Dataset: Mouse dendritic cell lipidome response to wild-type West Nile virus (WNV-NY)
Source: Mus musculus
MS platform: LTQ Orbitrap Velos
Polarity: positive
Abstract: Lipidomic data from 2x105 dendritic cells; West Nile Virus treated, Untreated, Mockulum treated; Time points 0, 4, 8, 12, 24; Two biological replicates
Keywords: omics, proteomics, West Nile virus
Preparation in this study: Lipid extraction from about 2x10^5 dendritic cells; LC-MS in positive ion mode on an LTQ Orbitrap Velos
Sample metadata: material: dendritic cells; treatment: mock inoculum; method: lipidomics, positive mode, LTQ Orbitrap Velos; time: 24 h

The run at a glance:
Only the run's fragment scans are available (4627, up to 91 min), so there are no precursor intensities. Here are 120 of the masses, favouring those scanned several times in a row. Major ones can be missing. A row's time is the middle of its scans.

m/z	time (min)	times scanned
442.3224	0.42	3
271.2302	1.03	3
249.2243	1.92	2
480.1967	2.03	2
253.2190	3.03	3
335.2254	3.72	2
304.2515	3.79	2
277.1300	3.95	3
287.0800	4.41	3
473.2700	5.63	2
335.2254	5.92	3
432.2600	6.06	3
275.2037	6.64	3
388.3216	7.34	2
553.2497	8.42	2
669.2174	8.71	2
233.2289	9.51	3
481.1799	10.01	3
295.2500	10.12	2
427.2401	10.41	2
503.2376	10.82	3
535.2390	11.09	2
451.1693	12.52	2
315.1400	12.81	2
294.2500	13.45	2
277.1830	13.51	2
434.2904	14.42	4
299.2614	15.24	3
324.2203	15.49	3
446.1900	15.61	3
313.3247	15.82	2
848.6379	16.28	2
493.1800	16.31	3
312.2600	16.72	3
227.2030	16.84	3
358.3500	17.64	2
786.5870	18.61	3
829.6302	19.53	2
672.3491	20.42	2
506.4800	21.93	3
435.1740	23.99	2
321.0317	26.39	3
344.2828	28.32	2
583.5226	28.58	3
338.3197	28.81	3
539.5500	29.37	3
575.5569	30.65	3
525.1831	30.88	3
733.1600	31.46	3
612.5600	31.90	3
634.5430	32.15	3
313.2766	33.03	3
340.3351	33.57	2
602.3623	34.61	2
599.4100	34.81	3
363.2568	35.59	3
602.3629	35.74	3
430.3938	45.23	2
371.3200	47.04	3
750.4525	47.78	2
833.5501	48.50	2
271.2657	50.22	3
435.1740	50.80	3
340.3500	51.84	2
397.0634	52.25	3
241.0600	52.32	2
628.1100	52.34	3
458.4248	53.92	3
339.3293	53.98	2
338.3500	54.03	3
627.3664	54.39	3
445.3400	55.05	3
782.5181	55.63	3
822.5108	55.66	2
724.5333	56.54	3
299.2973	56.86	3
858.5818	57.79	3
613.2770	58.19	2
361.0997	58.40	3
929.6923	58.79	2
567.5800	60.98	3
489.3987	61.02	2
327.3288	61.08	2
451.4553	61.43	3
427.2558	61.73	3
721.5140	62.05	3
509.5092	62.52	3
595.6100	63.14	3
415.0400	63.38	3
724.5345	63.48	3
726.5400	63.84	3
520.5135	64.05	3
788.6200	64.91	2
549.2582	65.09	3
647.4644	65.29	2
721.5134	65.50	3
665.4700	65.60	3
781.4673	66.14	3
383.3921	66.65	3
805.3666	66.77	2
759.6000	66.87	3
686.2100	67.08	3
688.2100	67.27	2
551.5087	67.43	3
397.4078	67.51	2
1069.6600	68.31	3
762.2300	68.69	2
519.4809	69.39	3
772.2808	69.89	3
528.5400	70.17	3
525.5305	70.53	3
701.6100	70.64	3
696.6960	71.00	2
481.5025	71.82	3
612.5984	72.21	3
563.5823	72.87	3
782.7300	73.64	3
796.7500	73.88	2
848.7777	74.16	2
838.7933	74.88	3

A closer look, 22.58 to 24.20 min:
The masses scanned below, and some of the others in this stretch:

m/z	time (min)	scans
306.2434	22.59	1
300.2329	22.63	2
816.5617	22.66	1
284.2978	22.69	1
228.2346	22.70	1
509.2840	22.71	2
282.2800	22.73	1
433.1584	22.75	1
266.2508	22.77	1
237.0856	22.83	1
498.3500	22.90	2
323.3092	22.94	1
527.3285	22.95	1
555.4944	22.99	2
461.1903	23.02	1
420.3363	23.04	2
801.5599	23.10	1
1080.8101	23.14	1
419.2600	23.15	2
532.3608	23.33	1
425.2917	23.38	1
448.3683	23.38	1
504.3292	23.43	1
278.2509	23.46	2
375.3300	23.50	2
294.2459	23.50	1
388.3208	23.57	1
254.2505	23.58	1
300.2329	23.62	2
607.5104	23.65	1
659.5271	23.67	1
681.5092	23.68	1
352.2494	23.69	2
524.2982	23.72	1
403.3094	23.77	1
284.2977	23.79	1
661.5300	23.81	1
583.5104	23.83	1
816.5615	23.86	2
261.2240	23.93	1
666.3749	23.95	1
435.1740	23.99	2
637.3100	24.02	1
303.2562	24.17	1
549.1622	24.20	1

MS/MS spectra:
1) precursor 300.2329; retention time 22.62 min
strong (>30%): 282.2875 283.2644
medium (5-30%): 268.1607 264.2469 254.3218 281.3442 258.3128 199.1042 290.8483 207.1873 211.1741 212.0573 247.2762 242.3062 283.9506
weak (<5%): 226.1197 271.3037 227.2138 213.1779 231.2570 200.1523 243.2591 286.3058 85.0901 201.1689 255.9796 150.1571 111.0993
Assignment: The ion is C18H31NNaO+. Another ion of the same compound would help confirm this. Some main peaks are unassigned, so the spectrum may be mixed.

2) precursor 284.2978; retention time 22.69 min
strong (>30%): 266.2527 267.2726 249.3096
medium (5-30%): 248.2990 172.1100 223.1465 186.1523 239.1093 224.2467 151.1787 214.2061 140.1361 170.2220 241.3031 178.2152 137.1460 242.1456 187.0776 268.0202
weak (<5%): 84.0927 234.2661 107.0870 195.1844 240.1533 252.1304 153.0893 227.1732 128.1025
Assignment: Tentative composition C18H38NO+.

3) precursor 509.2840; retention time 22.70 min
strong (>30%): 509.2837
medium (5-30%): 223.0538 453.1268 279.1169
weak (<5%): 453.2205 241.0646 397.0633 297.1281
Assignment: C29H43NaO4P+; most likely C29H43O4P as [M+Na]+. No structure assigned. Another ion of the same compound would help confirm this. Estimated probability 0.88.

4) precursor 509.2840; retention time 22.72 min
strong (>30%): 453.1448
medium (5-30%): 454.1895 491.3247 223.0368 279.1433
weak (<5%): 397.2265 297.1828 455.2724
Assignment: The ion is C29H43NaO4P+. Another ion of the same compound would help confirm this. Some main peaks are unassigned, so the spectrum may be mixed.

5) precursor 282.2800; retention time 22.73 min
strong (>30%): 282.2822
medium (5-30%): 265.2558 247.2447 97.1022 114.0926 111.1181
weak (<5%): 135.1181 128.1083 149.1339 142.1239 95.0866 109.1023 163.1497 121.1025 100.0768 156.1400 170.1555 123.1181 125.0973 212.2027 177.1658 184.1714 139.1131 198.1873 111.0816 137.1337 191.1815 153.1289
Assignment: Small ions: 142.1239 C8H16NO+, 128.1083 C7H14NO+, 114.0926 C6H12NO+, 111.1181 C8H15+, 97.1022 C7H13+.

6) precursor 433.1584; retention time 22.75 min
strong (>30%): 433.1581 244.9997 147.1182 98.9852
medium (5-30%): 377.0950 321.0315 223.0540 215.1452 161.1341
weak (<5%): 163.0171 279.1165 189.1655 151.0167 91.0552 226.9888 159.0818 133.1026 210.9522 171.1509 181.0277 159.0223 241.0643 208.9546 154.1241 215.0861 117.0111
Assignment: Neutral losses: C4H8 to 377.0950. Small ions: 161.1341 C12H17+, 147.1182 C11H15+, 91.0552 C7H7+.

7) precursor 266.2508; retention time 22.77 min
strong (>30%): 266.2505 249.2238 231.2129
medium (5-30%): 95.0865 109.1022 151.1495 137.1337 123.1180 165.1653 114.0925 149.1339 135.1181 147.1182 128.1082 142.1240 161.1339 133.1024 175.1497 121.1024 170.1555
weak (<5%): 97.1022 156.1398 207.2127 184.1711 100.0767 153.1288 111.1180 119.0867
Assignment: Assigned ions: 249.2238 C17H29O+, 231.2129 C17H27+, 109.1022 C8H13+, 95.0865 C7H11+. The ion is C17H32NO+. Estimated probability 0.96.

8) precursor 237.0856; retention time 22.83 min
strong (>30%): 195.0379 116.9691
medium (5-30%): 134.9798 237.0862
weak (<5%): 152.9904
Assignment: Likely calcium adduct ion: CaC8H21O3S+. Estimated probability 0.93.

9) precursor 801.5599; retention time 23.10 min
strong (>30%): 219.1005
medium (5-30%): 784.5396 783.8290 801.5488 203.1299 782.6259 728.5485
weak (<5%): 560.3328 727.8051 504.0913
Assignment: [M+NH4]+ of C48H69N3O6; best candidate, uncertain: Irganox 3114, CC(C)(C)c1cc(Cn2c(=O)n(Cc3cc(C(C)(C)C)c(O)c(C(C)(C)C)c3)c(=O)n(Cc3cc(C(C)(C)C)c(O)c(C(C)(C)C)c3)c2=O)cc(C(C)(C)C)c1O. A better scan would help confirm this. Estimated probability 0.67.
Ranked candidates for C48H69N3O6 [M+NH4]+:
Irganox 3114, CC(C)(C)c1cc(Cn2c(=O)n(Cc3cc(C(C)(C)C)c(O)c(C(C)(C)C)c3)c(=O)n(Cc3cc(C(C)(C)C)c(O)c(C(C)(C)C)c3)c2=O)cc(C(C)(C)C)c1O, p=0.67
something else, p=0.33

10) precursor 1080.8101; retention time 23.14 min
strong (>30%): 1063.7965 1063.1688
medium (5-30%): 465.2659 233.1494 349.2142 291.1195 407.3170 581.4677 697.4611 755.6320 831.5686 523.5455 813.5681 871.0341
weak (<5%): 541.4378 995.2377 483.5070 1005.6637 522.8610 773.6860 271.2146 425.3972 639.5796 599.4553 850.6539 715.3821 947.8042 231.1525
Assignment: Tentative composition C54H114NO19+. A better scan would help confirm this.

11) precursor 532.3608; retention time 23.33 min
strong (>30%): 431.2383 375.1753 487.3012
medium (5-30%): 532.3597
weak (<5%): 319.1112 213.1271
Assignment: Formula candidates: C31H51NO4P+ 0.12.

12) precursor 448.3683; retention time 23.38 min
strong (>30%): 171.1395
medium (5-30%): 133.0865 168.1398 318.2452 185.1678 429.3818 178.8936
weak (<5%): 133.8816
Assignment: Formula candidates: C24H50NO6+ 0.09. Small ions: 171.1395 C10H19O2+, 168.1398 C10H18NO+.

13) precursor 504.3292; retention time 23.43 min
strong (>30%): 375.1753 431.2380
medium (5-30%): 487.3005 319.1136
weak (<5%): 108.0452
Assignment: Assigned product ions: 487.3005 C29H44O4P+, 431.2380 C25H36O4P+, 375.1753 C21H28O4P+. Tentative composition C29H47NO4P+. Estimated probability 0.59.
Ranked candidates for C29H43O4P [M+NH4]+:
CC(C)(C)c1cc2c(c(C(C)(C)C)c1)OP(=O)(O)Oc1c(cc(C(C)(C)C)cc1C(C)(C)C)C2, p=0.47
something else, p=0.53

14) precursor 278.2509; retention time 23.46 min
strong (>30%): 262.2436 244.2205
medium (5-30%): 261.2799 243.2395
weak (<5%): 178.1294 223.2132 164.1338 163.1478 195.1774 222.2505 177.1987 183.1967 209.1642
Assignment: Tentative composition C18H32NO+. A better scan would help confirm this. Some main peaks are unassigned, so the spectrum may be mixed.

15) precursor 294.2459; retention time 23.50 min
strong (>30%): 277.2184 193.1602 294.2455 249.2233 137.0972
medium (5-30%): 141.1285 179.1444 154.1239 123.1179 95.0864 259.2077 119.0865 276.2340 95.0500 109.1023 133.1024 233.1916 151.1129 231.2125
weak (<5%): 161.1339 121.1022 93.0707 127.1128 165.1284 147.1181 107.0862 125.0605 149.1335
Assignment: Assigned product ions: 277.2184 C18H29O2+, 193.1602 C13H21O+. Tentative composition C18H32NO2+. Estimated probability 0.81.

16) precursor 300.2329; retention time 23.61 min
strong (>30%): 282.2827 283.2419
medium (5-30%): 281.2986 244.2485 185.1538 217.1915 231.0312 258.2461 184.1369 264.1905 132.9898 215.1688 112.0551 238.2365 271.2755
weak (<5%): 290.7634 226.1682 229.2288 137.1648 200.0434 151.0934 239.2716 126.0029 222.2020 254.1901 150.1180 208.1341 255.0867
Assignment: The ion is C18H31NNaO+. Another ion of the same compound would help confirm this.

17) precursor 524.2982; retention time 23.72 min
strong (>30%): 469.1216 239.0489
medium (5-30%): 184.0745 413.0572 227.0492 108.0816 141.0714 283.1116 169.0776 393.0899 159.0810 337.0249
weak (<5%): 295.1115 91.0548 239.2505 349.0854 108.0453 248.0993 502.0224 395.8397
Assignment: Small ions: 141.0714 C11H9+, 108.0816 C7H10N+.

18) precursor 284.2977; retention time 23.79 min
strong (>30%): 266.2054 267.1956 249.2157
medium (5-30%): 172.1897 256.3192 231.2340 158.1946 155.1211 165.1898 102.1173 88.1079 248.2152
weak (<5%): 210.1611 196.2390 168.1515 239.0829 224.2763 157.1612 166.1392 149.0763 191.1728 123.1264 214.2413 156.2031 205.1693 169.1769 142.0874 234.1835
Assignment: Tentative composition C18H38NO+. Some main peaks are unassigned, so the spectrum may be mixed.

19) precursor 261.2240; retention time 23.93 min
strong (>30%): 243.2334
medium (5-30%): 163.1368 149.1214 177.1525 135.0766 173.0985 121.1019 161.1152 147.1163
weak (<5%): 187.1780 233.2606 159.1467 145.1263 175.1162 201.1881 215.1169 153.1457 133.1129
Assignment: Tentative composition C18H29O+. A better scan would help confirm this. Some main peaks are unassigned, so the spectrum may be mixed.

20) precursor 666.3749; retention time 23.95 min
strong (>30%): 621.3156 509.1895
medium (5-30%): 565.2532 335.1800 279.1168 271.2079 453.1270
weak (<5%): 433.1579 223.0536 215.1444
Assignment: Formula candidates: C35H58NO7P2+ 0.51. Top candidate: [M+H]+ of C35H57NO7P2. If C35H58NO7P2+: fragments: 621.3156 C33H51O7P2+, 509.1895 C25H35O7P2+. Neutral losses: C2H7N to 621.3156.

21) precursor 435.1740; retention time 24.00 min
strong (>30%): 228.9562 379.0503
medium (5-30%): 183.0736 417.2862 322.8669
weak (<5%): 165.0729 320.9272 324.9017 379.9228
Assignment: Tentative composition C19H33O7P2+. A better scan would help confirm this. Some main peaks are unassigned, so the spectrum may be mixed.

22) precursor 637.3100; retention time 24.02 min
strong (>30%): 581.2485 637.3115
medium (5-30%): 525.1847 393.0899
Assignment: Formula candidates: C27H50NaO15+ 0.42.

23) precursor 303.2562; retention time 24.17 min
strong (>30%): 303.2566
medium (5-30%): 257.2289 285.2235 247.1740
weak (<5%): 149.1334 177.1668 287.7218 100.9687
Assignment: Tentative composition C17H35O4+. Another ion of the same compound would help confirm this.

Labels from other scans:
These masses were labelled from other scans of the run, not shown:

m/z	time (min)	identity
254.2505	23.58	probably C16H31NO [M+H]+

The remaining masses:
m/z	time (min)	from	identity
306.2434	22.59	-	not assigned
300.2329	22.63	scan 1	probably C18H31NNaO+ (the spectrum may be mixed)
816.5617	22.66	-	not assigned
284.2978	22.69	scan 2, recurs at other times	tentatively C18H38NO+ (perhaps background, or a peak's tail)
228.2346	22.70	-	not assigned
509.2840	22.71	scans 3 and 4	probably C29H43O4P [M+Na]+
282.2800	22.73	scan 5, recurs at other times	not assigned (perhaps background, or a peak's tail)
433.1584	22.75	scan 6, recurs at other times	not assigned (perhaps background, or a peak's tail)
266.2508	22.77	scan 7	C17H32NO+
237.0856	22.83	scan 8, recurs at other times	probably a calcium adduct ion (perhaps background, or a peak's tail)
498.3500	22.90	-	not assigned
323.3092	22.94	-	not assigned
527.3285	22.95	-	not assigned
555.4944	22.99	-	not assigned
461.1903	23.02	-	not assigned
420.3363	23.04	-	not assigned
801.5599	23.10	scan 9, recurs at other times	tentatively Irganox 3114, C48H69N3O6 [M+NH4]+, usually a lab contaminant (perhaps background, or a peak's tail)
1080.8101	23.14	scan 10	tentatively C54H114NO19+
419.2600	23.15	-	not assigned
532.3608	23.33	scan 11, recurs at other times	not assigned (perhaps background, or a peak's tail)
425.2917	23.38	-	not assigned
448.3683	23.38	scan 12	not assigned
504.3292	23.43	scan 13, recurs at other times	tentatively C29H47NO4P+ (perhaps background, or a peak's tail)
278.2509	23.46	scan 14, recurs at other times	tentatively C18H32NO+ (the spectrum may be mixed) (perhaps background, or a peak's tail)
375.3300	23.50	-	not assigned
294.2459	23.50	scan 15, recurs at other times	tentatively C18H32NO2+ (perhaps background, or a peak's tail)
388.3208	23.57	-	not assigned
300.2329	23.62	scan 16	probably C18H31NNaO+
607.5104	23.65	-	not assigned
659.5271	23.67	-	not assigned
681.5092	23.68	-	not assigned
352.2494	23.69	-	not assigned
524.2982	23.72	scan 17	not assigned
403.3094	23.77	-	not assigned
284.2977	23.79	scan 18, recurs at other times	tentatively C18H38NO+ (the spectrum may be mixed) (perhaps background, or a peak's tail)
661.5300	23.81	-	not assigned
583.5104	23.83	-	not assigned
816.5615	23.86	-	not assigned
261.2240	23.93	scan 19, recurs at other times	tentatively C18H29O+ (the spectrum may be mixed) (perhaps background, or a peak's tail)
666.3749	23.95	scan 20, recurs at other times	not assigned (perhaps background, or a peak's tail)
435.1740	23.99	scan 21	tentatively C19H33O7P2+ (the spectrum may be mixed)
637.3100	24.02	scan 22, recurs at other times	not assigned (perhaps background, or a peak's tail)
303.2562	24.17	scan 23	tentatively C17H35O4+
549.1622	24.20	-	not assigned